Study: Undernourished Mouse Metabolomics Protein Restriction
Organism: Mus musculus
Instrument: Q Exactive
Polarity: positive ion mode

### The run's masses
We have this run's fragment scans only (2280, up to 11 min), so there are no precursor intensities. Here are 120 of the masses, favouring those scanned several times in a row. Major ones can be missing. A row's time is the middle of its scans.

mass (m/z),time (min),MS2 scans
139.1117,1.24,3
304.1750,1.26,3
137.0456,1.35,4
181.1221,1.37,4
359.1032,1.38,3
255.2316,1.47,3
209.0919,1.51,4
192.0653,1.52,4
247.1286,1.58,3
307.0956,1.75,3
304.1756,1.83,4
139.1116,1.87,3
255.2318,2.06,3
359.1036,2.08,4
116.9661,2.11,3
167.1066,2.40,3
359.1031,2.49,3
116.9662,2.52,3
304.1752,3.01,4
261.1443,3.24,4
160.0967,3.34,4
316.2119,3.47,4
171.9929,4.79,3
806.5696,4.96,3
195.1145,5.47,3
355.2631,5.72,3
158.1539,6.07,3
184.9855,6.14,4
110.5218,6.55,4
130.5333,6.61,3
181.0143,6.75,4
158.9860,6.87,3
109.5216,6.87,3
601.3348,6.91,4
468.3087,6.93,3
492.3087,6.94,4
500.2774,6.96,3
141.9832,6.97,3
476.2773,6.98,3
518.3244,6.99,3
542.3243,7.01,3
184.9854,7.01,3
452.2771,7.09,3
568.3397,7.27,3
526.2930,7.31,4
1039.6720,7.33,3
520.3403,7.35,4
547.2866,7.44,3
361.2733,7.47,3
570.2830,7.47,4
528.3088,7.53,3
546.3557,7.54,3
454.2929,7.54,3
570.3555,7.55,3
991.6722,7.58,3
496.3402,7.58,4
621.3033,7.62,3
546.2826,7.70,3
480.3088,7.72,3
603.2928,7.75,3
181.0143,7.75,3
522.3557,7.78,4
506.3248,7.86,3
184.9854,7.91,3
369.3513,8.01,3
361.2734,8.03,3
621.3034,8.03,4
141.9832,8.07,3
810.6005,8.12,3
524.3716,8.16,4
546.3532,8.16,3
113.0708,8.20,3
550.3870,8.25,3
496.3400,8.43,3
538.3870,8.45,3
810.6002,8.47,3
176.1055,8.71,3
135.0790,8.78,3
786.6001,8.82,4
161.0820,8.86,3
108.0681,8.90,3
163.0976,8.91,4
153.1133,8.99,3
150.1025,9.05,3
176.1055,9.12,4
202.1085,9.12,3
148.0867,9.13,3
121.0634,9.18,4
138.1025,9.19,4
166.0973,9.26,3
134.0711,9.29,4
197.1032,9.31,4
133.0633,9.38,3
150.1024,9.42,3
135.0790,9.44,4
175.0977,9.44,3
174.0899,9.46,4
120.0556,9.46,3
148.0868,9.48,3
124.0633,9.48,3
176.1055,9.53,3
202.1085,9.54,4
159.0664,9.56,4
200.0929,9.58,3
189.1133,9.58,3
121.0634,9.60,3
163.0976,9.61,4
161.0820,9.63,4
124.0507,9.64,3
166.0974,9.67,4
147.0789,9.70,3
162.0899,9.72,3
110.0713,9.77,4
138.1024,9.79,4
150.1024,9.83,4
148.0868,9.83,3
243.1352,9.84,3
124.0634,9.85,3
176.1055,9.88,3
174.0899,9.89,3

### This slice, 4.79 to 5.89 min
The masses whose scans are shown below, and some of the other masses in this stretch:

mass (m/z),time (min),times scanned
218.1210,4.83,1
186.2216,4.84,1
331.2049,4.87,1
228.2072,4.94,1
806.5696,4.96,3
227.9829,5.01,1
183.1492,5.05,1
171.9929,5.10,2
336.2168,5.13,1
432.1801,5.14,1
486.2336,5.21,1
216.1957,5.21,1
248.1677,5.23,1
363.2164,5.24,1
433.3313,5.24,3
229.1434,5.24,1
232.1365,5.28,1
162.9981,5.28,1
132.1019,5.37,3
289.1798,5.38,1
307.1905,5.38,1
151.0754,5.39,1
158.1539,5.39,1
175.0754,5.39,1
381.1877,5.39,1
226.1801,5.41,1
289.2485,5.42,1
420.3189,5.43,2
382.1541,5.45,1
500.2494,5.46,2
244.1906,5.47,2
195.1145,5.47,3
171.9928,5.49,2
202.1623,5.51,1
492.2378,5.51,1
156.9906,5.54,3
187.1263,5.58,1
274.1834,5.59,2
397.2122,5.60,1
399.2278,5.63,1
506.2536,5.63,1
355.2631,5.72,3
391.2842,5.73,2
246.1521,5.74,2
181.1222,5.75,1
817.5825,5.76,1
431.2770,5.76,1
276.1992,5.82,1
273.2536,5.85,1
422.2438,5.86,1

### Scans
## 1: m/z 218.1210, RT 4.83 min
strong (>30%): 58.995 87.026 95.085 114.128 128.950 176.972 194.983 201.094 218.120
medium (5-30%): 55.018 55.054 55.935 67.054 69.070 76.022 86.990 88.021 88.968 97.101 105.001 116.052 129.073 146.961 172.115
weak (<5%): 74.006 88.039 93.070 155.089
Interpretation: C10H20NO2S+; most likely C10H19NO2S as [M+H]+. No structure assigned. Class: Carboxylic acids and derivatives.
Candidates for C10H19NO2S [M+H]+, with the chance of each: 2-hexyl-1,3-thiazolidine-4-carboxylic acid, CCCCCCC1NC(C(=O)O)CS1 (0.38) | something else (0.62)

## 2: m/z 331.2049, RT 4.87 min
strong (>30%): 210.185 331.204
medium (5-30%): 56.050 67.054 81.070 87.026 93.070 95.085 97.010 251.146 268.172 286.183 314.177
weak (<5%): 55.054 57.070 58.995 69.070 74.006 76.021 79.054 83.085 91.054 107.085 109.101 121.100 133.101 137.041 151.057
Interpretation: C16H31N2O3S+; most likely C16H30N2O3S as [M+H]+. No structure assigned.

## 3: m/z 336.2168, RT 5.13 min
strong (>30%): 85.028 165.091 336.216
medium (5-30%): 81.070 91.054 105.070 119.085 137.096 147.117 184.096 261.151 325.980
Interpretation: Composition C19H30NO4+; not identified further. Class: Fatty Acyls.

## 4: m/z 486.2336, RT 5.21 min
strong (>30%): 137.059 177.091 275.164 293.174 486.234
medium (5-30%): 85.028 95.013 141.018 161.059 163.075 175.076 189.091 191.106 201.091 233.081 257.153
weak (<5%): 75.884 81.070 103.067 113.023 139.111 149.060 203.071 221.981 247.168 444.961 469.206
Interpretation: C23H36NO10+; most likely C23H32O10 as [M+NH4]+. No structure assigned.

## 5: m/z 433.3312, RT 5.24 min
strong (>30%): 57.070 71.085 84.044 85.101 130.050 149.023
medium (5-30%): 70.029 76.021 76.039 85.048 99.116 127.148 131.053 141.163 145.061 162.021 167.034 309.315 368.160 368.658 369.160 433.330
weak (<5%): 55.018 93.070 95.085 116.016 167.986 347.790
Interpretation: C27H45O4+; most likely C27H44O4 as [M+H]+. No structure assigned. Class: Benzene and substituted derivatives.
Candidates for C27H44O4 [M+H]+, with the chance of each: CC(C)CCCCCCCOC(=O)c1ccccc1C(=O)OCCCCCCC(C)C (0.14) | 2-O-decyl 1-O-nonyl benzene-1,2-dicarboxylate, CCCCCCCCCCOC(=O)c1ccccc1C(=O)OCCCCCCCCC (0.09) | something else (0.77)

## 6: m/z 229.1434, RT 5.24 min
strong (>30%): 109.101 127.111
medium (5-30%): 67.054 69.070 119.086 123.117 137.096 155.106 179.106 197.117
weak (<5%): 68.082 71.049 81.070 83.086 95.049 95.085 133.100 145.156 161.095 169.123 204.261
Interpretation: C12H21O4+; most likely C12H20O4 as [M+H]+. No structure assigned. Class: Keto acids and derivatives.

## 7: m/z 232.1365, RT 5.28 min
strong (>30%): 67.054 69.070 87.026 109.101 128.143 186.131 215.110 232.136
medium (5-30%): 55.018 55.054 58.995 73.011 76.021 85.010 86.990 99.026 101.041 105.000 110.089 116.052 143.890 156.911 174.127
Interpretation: Losses from the precursor: NH3 to 215.110, CH2O2 to 186.131. Likely 2-heptyl-1,3-thiazolidine-4-carboxylic acid, CCCCCCCC1NC(C(=O)O)CS1 (C11H21NO2S, [M+H]+). Class: Carboxylic acids and derivatives.
Candidates for C11H21NO2S [M+H]+, with the chance of each: 2-heptyl-1,3-thiazolidine-4-carboxylic acid, CCCCCCCC1NC(C(=O)O)CS1 (0.70) | 2-heptan-3-yl-1,3-thiazolidine-4-carboxylic acid, CCCCC(CC)C1NC(C(=O)O)CS1 (0.03) | something else (0.27)

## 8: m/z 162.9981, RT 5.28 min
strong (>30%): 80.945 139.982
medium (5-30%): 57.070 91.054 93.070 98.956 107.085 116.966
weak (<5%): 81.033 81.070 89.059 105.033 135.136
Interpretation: Likely inorganic or metal-containing ion.

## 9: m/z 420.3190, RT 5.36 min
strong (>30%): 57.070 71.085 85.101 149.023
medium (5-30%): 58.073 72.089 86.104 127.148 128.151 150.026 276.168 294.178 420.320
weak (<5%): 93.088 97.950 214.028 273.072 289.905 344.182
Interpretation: Small ions: 127.148 C9H19+, 85.101 C6H13+, 71.085 C5H11+, 57.070 C4H9+.

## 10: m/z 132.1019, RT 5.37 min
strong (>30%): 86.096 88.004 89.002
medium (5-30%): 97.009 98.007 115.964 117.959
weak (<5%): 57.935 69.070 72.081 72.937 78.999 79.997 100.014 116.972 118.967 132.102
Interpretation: Losses from the precursor: CH2O2 to 86.096. C6H14NO2+; most likely C6H13NO2 as [M+H]+. No structure assigned. Much of the strong signal is not assigned to this ion.

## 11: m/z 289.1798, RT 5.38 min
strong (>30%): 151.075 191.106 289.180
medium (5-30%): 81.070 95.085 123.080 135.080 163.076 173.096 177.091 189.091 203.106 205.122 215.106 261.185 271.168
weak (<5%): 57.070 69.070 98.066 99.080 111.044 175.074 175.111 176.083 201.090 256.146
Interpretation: Composition C18H25O3+; not identified further.

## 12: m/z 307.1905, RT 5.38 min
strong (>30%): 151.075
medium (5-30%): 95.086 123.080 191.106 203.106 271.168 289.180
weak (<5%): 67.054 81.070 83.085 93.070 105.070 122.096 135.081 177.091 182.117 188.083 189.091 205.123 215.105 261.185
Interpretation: Composition C18H27O4+; not identified further.

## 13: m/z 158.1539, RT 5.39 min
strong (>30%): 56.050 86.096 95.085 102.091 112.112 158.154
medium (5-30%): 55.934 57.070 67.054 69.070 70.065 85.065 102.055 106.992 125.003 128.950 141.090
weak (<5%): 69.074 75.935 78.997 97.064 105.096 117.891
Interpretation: Losses from the precursor: C2H6O to 112.112, C4H8 to 102.091. C9H20NO+; most likely C9H19NO as [M+H]+. No structure assigned.
Candidates for C9H19NO [M+H]+, with the chance of each: N,N-dibutylformamide, CCCCN(C=O)CCCC (0.11) | something else (0.89)

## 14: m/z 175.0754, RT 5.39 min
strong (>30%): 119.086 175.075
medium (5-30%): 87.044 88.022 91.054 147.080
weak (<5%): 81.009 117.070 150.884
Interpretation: Composition C11H11O2+; not identified further.

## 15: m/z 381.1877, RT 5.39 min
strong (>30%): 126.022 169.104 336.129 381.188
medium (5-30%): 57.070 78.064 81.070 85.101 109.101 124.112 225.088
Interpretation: Tentative composition C18H30NaO7+. Another ion of the same compound would help confirm this. Much of the strong signal is not assigned to this ion.

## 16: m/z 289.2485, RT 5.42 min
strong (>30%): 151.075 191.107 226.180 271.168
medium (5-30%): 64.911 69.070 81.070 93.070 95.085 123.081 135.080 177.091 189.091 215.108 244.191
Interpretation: Losses from the precursor: C2H7N to 244.191. Composition C15H33N2O3+; not identified further. A better scan would help confirm this.

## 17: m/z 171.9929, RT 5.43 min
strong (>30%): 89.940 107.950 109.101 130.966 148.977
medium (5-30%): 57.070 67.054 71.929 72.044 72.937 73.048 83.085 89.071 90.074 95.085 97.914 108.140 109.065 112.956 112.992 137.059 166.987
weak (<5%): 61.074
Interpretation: Probably not a sample metabolite as such: iron adduct ion, FeC4H8N2O2+.

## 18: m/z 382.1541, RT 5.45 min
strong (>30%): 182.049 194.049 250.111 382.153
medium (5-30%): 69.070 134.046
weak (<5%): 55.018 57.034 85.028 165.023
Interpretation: Losses from the precursor: C5H8O4 to 250.111. Likely CSc1nc(NCC=C(C)C)c2ncn(C3OC(CO)C(O)C3O)c2n1 (C16H23N5O4S, [M+H]+). Class: Purine nucleosides.
Candidates for C16H23N5O4S [M+H]+, with the chance of each: CSc1nc(NCC=C(C)C)c2ncn(C3OC(CO)C(O)C3O)c2n1 (0.78) | something else (0.22)

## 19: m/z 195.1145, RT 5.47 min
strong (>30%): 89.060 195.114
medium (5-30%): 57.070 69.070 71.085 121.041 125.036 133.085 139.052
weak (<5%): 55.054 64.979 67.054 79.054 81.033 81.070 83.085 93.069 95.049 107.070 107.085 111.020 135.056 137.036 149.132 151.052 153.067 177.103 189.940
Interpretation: Losses from the precursor: H2O to 177.103, C3H6 to 153.067, C4H8 to 139.052. Composition C8H20O3P+; not identified further.

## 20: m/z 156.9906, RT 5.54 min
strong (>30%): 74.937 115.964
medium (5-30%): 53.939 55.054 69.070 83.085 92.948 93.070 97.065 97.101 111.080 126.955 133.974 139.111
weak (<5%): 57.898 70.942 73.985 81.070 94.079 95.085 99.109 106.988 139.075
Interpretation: Likely inorganic or metal-containing ion.

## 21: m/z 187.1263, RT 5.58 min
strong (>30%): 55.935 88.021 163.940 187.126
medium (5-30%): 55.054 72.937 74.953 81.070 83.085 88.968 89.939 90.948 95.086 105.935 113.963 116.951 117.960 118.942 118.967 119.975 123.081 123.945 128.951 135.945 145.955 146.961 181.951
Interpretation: Composition C9H19N2S+; not identified further. A better scan would help confirm this. Much of the strong signal is not assigned to this ion.

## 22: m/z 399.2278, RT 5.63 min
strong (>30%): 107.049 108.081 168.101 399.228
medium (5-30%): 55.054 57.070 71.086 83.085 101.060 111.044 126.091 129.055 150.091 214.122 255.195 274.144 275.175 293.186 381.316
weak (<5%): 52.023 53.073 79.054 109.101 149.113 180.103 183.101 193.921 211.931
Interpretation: C23H31N2O4+; most likely C23H30N2O4 as [M+H]+. No structure assigned.

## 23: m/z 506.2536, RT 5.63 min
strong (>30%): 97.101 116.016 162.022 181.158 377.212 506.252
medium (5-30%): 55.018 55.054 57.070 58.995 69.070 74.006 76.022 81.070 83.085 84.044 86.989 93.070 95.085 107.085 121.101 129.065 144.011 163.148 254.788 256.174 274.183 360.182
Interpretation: Losses from the precursor: C5H7NO3 to 377.212. C22H40N3O8S+; most likely C22H39N3O8S as [M+H]+. No structure assigned. Class: Carboxylic acids and derivatives.

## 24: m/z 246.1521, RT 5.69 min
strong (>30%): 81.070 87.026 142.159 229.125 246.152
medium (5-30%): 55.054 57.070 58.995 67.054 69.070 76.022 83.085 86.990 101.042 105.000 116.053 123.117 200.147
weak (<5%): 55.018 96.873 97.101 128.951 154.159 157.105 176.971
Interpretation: Losses from the precursor: NH3 to 229.125, CH2O2 to 200.147. Likely 2-octyl-1,3-thiazolidine-4-carboxylic acid, CCCCCCCCC1NC(C(=O)O)CS1 (C12H23NO2S, [M+H]+). Class: Carboxylic acids and derivatives.
Candidates for C12H23NO2S [M+H]+, with the chance of each: 2-octyl-1,3-thiazolidine-4-carboxylic acid, CCCCCCCCC1NC(C(=O)O)CS1 (0.70) | something else (0.30)

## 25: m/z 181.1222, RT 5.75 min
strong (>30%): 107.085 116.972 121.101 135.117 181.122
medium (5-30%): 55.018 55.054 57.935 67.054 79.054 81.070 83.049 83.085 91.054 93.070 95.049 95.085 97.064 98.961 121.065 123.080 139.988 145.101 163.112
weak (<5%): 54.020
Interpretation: Losses from the precursor: H2O to 163.112, 2 H2O to 145.101, CH2O2 to 135.117, C2H4O2 to 121.101. Likely Dihydroactinidiolide, CC1(C)CCCC2(C)OC(=O)C=C12 (C11H16O2, [M+H]+).
Candidates for C11H16O2 [M+H]+, with the chance of each: Dihydroactinidiolide, CC1(C)CCCC2(C)OC(=O)C=C12 (0.86) | something else (0.14)

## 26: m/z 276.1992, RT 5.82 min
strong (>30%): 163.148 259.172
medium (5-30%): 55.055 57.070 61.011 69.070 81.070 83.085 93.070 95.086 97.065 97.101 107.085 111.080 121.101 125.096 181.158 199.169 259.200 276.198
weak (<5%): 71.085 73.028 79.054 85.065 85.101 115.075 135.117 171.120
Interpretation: Losses from the precursor: NH3 to 259.172. Tentative composition C14H30NO2S+. A better scan would help confirm this.
Candidates for C14H26O2S [M+NH4]+, with the chance of each: CCCCCCCCCC1CC(=O)OCCS1 (in silico) (0.10) | something else (0.90)

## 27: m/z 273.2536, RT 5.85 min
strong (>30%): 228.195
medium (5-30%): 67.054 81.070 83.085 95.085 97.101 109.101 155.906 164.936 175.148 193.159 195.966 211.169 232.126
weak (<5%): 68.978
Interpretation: Losses from the precursor: C2H7N to 228.195. Tentative composition C15H33N2O2+. A better scan would help confirm this.

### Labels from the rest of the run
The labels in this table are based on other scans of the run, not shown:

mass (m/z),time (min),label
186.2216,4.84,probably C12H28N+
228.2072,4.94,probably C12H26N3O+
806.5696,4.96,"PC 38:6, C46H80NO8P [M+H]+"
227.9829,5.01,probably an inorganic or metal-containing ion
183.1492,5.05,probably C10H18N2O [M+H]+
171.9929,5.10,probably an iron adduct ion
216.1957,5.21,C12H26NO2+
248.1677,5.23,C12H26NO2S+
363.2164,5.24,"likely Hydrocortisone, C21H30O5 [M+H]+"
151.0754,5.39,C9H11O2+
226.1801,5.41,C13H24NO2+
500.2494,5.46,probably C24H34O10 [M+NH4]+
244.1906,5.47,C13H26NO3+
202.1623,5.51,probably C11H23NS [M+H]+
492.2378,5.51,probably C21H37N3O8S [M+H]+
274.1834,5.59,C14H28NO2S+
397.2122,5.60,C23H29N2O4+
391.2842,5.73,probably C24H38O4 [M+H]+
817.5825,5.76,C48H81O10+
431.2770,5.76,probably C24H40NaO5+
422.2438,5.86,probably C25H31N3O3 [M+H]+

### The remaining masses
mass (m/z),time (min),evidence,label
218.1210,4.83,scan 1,probably C10H19NO2S [M+H]+
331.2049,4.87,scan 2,probably C16H30N2O3S [M+H]+
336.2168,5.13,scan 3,C19H30NO4+
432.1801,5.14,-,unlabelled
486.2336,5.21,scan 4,probably C23H32O10 [M+NH4]+
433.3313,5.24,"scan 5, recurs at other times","probably C27H44O4 [M+H]+ (perhaps background, or a peak's tail)"
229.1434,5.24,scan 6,probably C12H20O4 [M+H]+
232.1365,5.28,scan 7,"likely 2-heptyl-1,3-thiazolidine-4-carboxylic acid, C11H21NO2S [M+H]+"
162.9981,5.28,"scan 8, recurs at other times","probably an inorganic or metal-containing ion (perhaps background, or a peak's tail)"
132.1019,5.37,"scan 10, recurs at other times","probably C6H13NO2 [M+H]+ (the spectrum may be mixed) (perhaps background, or a peak's tail)"
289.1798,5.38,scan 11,C18H25O3+
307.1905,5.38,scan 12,C18H27O4+
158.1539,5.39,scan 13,probably C9H19NO [M+H]+
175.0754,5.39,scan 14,C11H11O2+
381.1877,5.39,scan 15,tentatively C18H30NaO7+ (the spectrum may be mixed)
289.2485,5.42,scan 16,probably C15H33N2O3+
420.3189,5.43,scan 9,unlabelled
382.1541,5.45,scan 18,"likely CSc1nc(NCC=C(C)C)c2ncn(C3OC(CO)C(O)C3O)c2n1, C16H23N5O4S [M+H]+"
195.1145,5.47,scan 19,C8H20O3P+
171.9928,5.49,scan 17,probably an iron adduct ion
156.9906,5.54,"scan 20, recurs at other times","probably an inorganic or metal-containing ion (perhaps background, or a peak's tail)"
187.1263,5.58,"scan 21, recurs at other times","probably C9H19N2S+ (the spectrum may be mixed) (perhaps background, or a peak's tail)"
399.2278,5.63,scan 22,probably C23H30N2O4 [M+H]+
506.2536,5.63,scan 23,probably C22H39N3O8S [M+H]+
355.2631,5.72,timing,probably [M+H-2H2O]+ of the molecule that gives 391.2842 (C24H38O4)
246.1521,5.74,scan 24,"likely 2-octyl-1,3-thiazolidine-4-carboxylic acid, C12H23NO2S [M+H]+"
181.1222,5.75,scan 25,"likely Dihydroactinidiolide, C11H16O2 [M+H]+"
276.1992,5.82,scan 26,tentatively C14H30NO2S+
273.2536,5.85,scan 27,tentatively C15H33N2O2+

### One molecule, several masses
- At 5.73 min, 2 masses probably come from one molecule, C24H38O4: 391.2842 [M+H]+ and 355.2631 [M+H-2H2O]+.